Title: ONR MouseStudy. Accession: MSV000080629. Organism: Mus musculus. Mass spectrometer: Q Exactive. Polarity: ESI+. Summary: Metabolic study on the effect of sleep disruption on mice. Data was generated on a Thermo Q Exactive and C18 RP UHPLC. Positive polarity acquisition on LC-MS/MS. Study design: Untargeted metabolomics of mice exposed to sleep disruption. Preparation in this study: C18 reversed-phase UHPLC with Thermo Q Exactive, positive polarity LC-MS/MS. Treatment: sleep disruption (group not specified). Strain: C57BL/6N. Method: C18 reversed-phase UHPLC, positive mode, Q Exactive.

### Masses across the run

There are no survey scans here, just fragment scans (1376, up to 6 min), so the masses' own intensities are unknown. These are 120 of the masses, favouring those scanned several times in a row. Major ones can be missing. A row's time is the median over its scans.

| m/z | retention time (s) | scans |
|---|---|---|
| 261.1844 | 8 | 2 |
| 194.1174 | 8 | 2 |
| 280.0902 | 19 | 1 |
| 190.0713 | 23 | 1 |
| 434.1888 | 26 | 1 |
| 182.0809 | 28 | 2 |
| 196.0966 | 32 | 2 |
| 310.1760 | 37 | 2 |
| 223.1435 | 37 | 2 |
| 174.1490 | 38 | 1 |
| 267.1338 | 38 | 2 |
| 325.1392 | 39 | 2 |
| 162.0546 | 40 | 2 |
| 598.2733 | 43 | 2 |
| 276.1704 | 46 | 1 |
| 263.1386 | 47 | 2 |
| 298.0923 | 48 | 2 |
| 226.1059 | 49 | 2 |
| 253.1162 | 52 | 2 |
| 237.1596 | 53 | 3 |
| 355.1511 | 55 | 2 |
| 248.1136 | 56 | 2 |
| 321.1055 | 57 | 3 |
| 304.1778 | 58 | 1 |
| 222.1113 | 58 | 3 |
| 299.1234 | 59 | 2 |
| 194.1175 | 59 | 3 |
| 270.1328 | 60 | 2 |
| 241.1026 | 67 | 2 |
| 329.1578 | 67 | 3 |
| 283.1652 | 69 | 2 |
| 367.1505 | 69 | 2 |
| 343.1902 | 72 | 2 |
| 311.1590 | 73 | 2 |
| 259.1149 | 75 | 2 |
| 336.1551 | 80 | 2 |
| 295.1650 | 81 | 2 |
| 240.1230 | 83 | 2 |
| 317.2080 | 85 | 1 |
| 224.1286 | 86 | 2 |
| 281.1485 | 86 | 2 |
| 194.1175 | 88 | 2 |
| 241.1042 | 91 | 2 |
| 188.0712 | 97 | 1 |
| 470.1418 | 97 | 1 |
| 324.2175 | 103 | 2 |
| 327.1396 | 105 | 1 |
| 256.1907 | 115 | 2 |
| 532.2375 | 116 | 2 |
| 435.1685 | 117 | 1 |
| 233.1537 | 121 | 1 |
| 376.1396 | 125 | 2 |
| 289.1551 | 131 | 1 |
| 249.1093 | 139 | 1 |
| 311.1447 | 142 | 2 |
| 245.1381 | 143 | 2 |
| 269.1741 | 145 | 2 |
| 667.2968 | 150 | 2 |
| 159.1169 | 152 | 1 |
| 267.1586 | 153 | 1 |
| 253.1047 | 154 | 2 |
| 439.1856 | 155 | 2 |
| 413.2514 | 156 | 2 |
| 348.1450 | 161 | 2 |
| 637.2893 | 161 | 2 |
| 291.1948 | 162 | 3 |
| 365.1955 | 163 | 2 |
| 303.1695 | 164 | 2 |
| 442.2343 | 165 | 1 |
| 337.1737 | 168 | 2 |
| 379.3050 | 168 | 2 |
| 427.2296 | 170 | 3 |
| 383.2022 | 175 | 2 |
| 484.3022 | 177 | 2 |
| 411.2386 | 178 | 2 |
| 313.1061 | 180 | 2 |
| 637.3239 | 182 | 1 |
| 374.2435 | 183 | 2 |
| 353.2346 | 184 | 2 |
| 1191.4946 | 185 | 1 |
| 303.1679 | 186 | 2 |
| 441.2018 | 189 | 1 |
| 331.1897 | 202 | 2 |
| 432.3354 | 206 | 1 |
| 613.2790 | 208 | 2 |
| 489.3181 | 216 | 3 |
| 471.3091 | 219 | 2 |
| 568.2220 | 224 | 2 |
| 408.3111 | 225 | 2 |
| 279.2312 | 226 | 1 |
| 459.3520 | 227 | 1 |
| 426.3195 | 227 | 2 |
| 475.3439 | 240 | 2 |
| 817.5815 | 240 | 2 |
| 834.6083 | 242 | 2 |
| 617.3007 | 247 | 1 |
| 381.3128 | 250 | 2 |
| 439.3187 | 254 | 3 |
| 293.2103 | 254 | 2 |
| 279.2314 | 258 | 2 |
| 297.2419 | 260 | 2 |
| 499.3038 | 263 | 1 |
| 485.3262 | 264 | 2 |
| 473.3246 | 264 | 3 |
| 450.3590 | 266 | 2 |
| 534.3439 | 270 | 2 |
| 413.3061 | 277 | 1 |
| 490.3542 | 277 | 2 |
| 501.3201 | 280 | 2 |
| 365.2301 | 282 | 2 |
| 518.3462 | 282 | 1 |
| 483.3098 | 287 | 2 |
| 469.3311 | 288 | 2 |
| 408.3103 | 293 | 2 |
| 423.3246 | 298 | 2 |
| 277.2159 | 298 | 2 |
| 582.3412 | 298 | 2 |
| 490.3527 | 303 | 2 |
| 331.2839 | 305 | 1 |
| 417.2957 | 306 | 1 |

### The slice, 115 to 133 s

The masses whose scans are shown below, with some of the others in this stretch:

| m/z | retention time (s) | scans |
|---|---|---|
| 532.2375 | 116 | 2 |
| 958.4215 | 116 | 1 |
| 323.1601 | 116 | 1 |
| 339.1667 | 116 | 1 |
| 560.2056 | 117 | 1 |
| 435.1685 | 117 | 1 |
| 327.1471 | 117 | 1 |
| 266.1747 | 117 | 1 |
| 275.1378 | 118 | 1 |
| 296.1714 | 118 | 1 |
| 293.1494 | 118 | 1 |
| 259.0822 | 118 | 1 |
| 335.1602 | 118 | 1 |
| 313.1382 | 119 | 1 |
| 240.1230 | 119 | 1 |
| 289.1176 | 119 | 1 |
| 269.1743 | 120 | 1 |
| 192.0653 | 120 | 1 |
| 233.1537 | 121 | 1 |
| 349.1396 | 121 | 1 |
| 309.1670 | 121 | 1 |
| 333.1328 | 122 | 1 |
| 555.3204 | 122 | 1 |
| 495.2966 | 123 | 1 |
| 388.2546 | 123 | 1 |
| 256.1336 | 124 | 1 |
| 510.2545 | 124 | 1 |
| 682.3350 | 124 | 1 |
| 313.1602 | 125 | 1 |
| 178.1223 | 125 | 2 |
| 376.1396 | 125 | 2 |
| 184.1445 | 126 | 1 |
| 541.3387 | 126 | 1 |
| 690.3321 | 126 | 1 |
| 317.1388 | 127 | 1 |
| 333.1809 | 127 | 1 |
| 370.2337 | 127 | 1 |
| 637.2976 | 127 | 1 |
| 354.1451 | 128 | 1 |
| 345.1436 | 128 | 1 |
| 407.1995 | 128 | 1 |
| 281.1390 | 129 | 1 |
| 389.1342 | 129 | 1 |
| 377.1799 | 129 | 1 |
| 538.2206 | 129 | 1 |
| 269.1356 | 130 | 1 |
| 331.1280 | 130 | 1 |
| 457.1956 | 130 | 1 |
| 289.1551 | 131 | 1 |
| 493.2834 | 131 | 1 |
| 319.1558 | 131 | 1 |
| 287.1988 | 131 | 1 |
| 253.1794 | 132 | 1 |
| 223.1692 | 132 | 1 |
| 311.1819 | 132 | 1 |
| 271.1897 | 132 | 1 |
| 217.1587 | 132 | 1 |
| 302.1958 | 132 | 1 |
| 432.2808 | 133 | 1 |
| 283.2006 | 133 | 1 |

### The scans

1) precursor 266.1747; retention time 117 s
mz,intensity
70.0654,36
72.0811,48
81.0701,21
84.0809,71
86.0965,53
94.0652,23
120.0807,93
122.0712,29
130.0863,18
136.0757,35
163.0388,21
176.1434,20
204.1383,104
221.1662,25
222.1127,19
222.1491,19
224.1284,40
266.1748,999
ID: Ion formula C15H24NO3+; adduct and structure open. Estimated probability 0.99.

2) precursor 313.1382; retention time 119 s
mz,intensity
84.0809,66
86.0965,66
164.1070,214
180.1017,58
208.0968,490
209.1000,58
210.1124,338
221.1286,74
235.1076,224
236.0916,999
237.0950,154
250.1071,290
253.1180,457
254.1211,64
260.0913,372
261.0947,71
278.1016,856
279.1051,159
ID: Ion formula C14H21N2O6+; adduct and structure open. Estimated probability 0.99.

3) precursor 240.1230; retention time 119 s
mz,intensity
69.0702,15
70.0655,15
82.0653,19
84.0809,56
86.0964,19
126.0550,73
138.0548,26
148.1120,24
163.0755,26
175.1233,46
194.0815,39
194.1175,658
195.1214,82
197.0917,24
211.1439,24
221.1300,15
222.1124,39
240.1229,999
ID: Ion C12H18NO4+, likely [M+H]+ of C12H17NO4; structure open. Estimated probability 0.98.

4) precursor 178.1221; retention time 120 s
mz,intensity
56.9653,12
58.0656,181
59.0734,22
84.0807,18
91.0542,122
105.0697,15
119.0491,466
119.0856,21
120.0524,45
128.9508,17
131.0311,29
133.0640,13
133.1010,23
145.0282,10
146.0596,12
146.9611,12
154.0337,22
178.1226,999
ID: Ion formula C11H16NO+; adduct and structure open. Estimated probability 1.00.
Possible structures for C11H16NO [M]+ (probability):
(2-formylphenyl)methyl-trimethylazanium, C[N+](C)(C)Cc1ccccc1C=O 16%
trimethyl(phenacyl)azanium, C[N+](C)(C)CC(=O)c1ccccc1 9%
(3-formylphenyl)methyl-trimethylazanium, C[N+](C)(C)Cc1cccc(C=O)c1 6%
something else 69%

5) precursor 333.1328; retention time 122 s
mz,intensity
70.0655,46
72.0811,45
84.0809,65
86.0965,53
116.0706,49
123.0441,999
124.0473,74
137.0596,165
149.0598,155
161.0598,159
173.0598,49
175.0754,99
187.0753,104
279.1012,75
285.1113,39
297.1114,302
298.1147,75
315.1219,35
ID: Ion C18H21O6+, likely [M+H]+ of C18H20O6; structure open. Estimated probability 0.98.

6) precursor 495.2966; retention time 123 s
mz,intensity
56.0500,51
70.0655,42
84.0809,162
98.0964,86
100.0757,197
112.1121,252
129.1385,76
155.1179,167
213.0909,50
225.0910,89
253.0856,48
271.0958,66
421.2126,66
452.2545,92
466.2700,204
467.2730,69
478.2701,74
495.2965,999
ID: Ion C28H39N4O4+, likely [M+H]+ of C28H38N4O4; structure open. Estimated probability 0.97. Class: Macrolactams.
Possible structures for C28H38N4O4 [M+H]+ (probability):
O=C1CC2NCCCNCCCCN(CCCN1)C(=O)CCc1ccc(O)c(c1)Oc1ccc2cc1 (in silico) 18%
something else 82%

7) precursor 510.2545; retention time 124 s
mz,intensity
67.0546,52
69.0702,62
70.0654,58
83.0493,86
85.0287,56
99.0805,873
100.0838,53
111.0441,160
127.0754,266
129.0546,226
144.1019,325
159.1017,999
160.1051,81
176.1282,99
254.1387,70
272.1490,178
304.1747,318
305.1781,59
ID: Low-mass fragments fit 85.0287 C4H5O2+, 70.0654 C4H8N+, 69.0702 C5H9+, 67.0546 C5H7+. Tentative formulas, best first: C22H40NO12+, score 0.50.

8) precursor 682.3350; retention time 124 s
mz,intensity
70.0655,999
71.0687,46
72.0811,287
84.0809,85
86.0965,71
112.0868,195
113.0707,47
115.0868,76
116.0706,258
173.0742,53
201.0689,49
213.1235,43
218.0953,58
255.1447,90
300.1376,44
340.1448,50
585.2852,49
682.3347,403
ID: Low-mass fragments fit 116.0706 C5H10NO2+, 115.0868 C5H11N2O+, 84.0809 C5H10N+, 72.0811 C4H10N+, 70.0655 C4H8N+.

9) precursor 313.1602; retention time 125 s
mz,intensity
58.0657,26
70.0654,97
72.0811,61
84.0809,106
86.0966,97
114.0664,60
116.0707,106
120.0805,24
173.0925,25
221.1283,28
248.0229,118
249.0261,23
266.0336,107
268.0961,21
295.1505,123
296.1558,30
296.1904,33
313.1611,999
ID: Mass differences fit H2O to 295.1505. Low-mass fragments fit 116.0707 C5H10NO2+, 86.0966 C5H12N+, 84.0809 C5H10N+, 72.0811 C4H10N+, 70.0654 C4H8N+.

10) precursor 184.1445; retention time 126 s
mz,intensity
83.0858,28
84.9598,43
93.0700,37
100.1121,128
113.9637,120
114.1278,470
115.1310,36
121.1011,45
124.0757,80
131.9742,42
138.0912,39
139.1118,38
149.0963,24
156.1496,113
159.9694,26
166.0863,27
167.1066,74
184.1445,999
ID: Mass differences fit CO to 156.1496. Ion formula probably C9H18N3O+. Estimated probability 0.53.
Possible structures for C9H17N3O [M+H]+ (probability):
CCCCCC1C(=O)N=C(N)N1C (in silico) 12%
something else 88%

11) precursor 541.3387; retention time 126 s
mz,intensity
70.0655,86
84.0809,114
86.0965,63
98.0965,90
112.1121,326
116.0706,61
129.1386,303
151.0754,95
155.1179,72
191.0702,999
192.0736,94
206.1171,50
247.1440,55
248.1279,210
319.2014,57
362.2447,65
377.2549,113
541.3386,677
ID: Ion C30H45N4O5+, likely [M+H]+ of C30H44N4O5; structure open. Estimated probability 0.90.

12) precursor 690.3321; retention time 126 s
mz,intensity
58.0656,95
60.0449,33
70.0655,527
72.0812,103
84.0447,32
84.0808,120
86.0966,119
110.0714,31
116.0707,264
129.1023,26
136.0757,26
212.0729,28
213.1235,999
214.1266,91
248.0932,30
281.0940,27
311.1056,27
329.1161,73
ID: Ion formula probably C30H52N5O11S+. This scan alone may not settle the call. Estimated probability 0.82.

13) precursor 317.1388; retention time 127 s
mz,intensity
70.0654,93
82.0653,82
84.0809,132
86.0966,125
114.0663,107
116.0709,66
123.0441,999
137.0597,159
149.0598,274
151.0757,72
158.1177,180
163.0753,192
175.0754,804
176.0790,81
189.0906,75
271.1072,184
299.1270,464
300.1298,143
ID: Mass differences fit H2O to 299.1270. Low-mass fragments fit 116.0709 C5H10NO2+, 86.0966 C5H12N+, 84.0809 C5H10N+, 82.0653 C5H8N+, 70.0654 C4H8N+. Tentative formulas, best first: C12H22N4O4P+, score 0.09.

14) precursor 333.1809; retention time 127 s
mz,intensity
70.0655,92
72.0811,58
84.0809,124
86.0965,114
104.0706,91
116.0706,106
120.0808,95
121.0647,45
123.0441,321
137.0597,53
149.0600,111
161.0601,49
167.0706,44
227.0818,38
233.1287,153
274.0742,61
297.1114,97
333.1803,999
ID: Ion C18H25N2O4+, likely [M+H]+ of C18H24N2O4; structure open. Estimated probability 0.76. Class: Carboxylic acids and derivatives. This scan alone may not settle the call.

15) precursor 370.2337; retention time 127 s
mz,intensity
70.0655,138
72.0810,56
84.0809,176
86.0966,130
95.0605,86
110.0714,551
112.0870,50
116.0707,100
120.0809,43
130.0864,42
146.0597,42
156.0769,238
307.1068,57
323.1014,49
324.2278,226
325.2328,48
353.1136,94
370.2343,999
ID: Mass differences fit CH2O2 to 324.2278. Ion formula probably C18H32N3O5+. This scan alone may not settle the call. Estimated probability 0.77.

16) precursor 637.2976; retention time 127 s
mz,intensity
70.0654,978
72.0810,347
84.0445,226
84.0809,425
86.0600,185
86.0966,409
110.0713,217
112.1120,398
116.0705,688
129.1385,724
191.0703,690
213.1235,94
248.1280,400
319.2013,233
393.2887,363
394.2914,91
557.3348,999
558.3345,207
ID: Mass differences fit HPO3 to 557.3348. Low-mass fragments fit 129.1385 C7H17N2+, 116.0705 C5H10NO2+, 86.0966 C5H12N+, 84.0809 C5H10N+, 70.0654 C4H8N+.

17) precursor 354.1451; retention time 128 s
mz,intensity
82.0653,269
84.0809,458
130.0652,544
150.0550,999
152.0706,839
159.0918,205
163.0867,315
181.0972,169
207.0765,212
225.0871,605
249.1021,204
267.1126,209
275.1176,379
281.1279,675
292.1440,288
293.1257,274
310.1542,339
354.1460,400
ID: Mass differences fit CO2 to 310.1542. Ion C19H20N3O4+, likely [M+H]+ of C19H19N3O4; structure open. Estimated probability 0.85.
Possible structures for C19H19N3O4 [M+H]+ (probability):
Cc1ncc(CO)c(C2NC(C(=O)O)Cc3c2[nH]c2ccccc32)c1O 46%
Cc1ncc(CO)c(C=NC(Cc2c[nH]c3ccccc23)C(=O)O)c1O 9%
O=C(O)C1=CC(=CC=NC(Cc2c[nH]c3ccccc23)C(=O)O)CCN1 3%
something else 42%

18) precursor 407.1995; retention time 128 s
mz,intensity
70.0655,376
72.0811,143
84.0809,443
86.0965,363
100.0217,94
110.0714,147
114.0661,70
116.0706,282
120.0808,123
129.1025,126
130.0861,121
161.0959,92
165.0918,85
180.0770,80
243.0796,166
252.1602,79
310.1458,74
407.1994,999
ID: Low-mass fragments fit 116.0706 C5H10NO2+, 86.0965 C5H12N+, 84.0809 C5H10N+, 72.0811 C4H10N+, 70.0655 C4H8N+. Tentative formulas, best first: C21H31N2O4S+, score 0.29.

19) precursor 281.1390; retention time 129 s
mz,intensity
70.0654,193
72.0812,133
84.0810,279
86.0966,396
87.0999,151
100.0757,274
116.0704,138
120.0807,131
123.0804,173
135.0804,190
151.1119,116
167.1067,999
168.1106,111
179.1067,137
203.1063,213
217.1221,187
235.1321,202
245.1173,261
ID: Mass differences fit 2 H2O to 245.1173, CH2O2 + H2O to 217.1221, C6H10O4 to 135.0804. Low-mass fragments fit 116.0704 C5H10NO2+, 86.0966 C5H12N+, 84.0810 C5H10N+, 72.0812 C4H10N+, 70.0654 C4H8N+.

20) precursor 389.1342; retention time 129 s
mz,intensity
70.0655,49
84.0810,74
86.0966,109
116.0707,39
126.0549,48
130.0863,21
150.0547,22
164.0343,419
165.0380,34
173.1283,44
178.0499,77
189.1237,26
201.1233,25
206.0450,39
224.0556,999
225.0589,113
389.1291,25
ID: Ion C19H21N2O7+, likely [M+H]+ of C19H20N2O7; structure open. This scan alone may not settle the call. Estimated probability 0.82.

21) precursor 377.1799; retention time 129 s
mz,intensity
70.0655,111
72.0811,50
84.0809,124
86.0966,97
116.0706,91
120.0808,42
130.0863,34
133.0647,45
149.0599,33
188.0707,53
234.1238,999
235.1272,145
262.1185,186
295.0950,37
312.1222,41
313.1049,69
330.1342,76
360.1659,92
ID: Tentatively Asn-Phe-Pro, NC(=O)CC(N)C(=O)NC(Cc1ccccc1)C(=O)N1CCCC1C(=O)O or a related isomer (C18H24N4O5, [M+H]+). Estimated probability 0.51.
Possible structures for C18H24N4O5 [M+H]+ (probability):
Asn-Phe-Pro, NC(=O)CC(N)C(=O)NC(Cc1ccccc1)C(=O)N1CCCC1C(=O)O 41%
Phe-Asn-Pro, NC(=O)CC(NC(=O)C(N)Cc1ccccc1)C(=O)N1CCCC1C(=O)O 11%
NCC(=O)NCC(=O)NC(Cc1ccccc1)C(=O)N1CCCC1C(=O)O 7%
something else 41%

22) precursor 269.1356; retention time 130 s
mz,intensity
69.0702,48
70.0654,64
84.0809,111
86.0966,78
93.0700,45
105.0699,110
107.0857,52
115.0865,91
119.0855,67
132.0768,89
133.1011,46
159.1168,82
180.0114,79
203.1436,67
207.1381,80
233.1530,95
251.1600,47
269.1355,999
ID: Low-mass fragments fit 159.1168 C12H15+, 115.0865 C5H11N2O+, 105.0699 C8H9+, 86.0966 C5H12N+, 84.0809 C5H10N+.

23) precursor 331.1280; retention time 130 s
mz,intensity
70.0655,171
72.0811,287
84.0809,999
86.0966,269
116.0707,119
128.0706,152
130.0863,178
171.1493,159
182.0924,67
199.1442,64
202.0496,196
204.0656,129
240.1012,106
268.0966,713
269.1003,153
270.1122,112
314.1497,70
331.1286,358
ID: Ion formula probably C17H19N2O5+. Another ion of the same compound would help confirm this. Estimated probability 0.61.

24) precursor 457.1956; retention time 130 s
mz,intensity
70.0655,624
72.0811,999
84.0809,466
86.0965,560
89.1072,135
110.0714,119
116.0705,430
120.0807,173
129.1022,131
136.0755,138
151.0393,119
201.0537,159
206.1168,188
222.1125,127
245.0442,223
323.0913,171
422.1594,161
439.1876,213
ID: Mass differences fit H2O + NH3 to 422.1594. Low-mass fragments fit 116.0705 C5H10NO2+, 86.0965 C5H12N+, 84.0809 C5H10N+, 72.0811 C4H10N+, 70.0655 C4H8N+. Tentative formulas, best first: C24H29N2O7+, score 0.42.

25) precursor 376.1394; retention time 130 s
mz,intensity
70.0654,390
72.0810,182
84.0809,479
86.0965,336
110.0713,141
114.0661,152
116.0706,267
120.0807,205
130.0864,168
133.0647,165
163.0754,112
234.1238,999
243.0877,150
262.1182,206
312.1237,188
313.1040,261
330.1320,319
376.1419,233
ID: Mass differences fit CH2O2 + H2O to 312.1237. Ion formula C19H22NO7+; adduct and structure open. This scan alone may not settle the call. Estimated probability 0.91.

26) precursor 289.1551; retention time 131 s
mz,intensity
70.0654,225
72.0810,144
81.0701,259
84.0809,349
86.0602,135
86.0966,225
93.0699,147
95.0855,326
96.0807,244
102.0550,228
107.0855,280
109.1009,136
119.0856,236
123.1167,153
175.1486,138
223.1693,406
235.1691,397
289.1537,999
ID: Ion formula probably C16H21N2O3+. The call may need more than this one scan. Estimated probability 0.53.

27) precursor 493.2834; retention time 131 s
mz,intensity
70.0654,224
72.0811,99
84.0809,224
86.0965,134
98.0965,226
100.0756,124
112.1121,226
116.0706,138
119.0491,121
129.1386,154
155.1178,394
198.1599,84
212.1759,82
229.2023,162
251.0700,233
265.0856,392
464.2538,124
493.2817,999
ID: Tentatively O=C1C2c3cc(ccc3OC2c2ccc(O)cc2)C2CC(O)=NCCCN1CCCCNCCCN2 or a related isomer (C28H36N4O4, [M+H]+). Estimated probability 0.51.
Possible structures for C28H36N4O4 [M+H]+ (probability):
O=C1C2c3cc(ccc3OC2c2ccc(O)cc2)C2CC(O)=NCCCN1CCCCNCCCN2 37%
O=C1CC2NCCCNCCCCN(CCCN1)C(=O)C=Cc1ccc(O)c(c1)Oc1ccc2cc1 6%
O=C1CC2NCCCCNCCCN(CCCN1)C(=O)C1c3cc2ccc3OC1c1ccc(O)cc1 4%
O=C1CC2NCCCNCCCCN(CCCN1)C(=O)C1c3c(cccc32)OC1c1ccc(O)cc1 4%
something else 49%

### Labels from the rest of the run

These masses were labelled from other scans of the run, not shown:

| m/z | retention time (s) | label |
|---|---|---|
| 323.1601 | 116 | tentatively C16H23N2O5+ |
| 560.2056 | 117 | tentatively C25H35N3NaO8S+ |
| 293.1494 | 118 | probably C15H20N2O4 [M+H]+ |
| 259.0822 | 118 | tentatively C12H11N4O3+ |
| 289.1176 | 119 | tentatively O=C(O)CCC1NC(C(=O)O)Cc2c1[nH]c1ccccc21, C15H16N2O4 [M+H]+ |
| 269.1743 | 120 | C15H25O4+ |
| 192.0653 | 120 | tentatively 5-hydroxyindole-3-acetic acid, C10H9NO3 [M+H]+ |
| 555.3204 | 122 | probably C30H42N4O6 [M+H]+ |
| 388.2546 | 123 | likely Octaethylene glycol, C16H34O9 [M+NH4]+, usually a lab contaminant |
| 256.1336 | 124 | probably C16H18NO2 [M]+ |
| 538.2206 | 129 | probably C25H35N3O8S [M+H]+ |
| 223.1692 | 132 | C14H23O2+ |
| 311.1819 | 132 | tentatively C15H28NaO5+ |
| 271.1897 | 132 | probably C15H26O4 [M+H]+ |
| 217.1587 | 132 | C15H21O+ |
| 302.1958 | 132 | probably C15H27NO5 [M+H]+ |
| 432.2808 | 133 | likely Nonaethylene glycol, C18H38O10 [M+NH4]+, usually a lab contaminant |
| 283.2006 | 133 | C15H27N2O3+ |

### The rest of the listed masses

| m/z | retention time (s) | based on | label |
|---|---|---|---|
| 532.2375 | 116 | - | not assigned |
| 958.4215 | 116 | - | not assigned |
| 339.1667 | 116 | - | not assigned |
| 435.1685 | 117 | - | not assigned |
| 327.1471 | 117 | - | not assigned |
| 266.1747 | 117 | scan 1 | C15H24NO3+ |
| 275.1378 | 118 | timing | probably [M+H-H2O]+ of the molecule that gives 293.1494 (C15H20N2O4) |
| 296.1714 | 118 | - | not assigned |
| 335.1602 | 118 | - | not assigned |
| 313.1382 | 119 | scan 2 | C14H21N2O6+ |
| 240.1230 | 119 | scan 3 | probably C12H17NO4 [M+H]+ |
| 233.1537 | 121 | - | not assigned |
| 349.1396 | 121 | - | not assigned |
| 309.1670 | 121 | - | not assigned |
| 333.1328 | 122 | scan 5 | probably C18H20O6 [M+H]+ |
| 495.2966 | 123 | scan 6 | probably C28H38N4O4 [M+H]+ |
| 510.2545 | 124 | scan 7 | not assigned |
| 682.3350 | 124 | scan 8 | not assigned |
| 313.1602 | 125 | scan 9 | not assigned |
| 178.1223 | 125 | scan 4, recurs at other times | C11H16NO+ (perhaps background, or a peak's tail) |
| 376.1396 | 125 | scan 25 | probably C19H22NO7+ |
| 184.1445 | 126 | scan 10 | tentatively C9H18N3O+ |
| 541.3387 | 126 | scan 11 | probably C30H44N4O5 [M+H]+ |
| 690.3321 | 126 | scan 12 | tentatively C30H52N5O11S+ |
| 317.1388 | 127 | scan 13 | not assigned |
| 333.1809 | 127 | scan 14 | probably C18H24N2O4 [M+H]+ |
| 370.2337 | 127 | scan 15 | tentatively C18H32N3O5+ |
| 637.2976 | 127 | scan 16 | not assigned |
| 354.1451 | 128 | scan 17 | probably C19H19N3O4 [M+H]+ |
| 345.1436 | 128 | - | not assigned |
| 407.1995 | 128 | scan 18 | not assigned |
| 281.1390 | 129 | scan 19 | not assigned |
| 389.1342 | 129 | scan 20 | probably C19H20N2O7 [M+H]+ |
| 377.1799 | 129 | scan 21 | tentatively Asn-Phe-Pro or an isomer, C18H24N4O5 [M+H]+ |
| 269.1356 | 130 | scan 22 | not assigned |
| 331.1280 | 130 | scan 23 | tentatively C17H19N2O5+ |
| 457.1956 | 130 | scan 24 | not assigned |
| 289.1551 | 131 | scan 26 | tentatively C16H21N2O3+ |
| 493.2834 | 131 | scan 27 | tentatively O=C1C2c3cc(ccc3OC2c2ccc(O)cc2)C2CC(O)=NCCCN1CCCCNCCCN2 or an isomer, C28H36N4O4 [M+H]+ |
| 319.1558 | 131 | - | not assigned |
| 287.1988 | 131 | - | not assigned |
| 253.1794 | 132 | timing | probably [M+H-H2O]+ of the molecule that gives 271.1897 (C15H26O4) |

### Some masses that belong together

- At 118 s, 2 masses probably come from one molecule, C15H20N2O4: 293.1494 [M+H]+ and 275.1378 [M+H-H2O]+.
- At 132 s, 2 masses probably come from one molecule, C15H26O4: 271.1897 [M+H]+ and 253.1794 [M+H-H2O]+.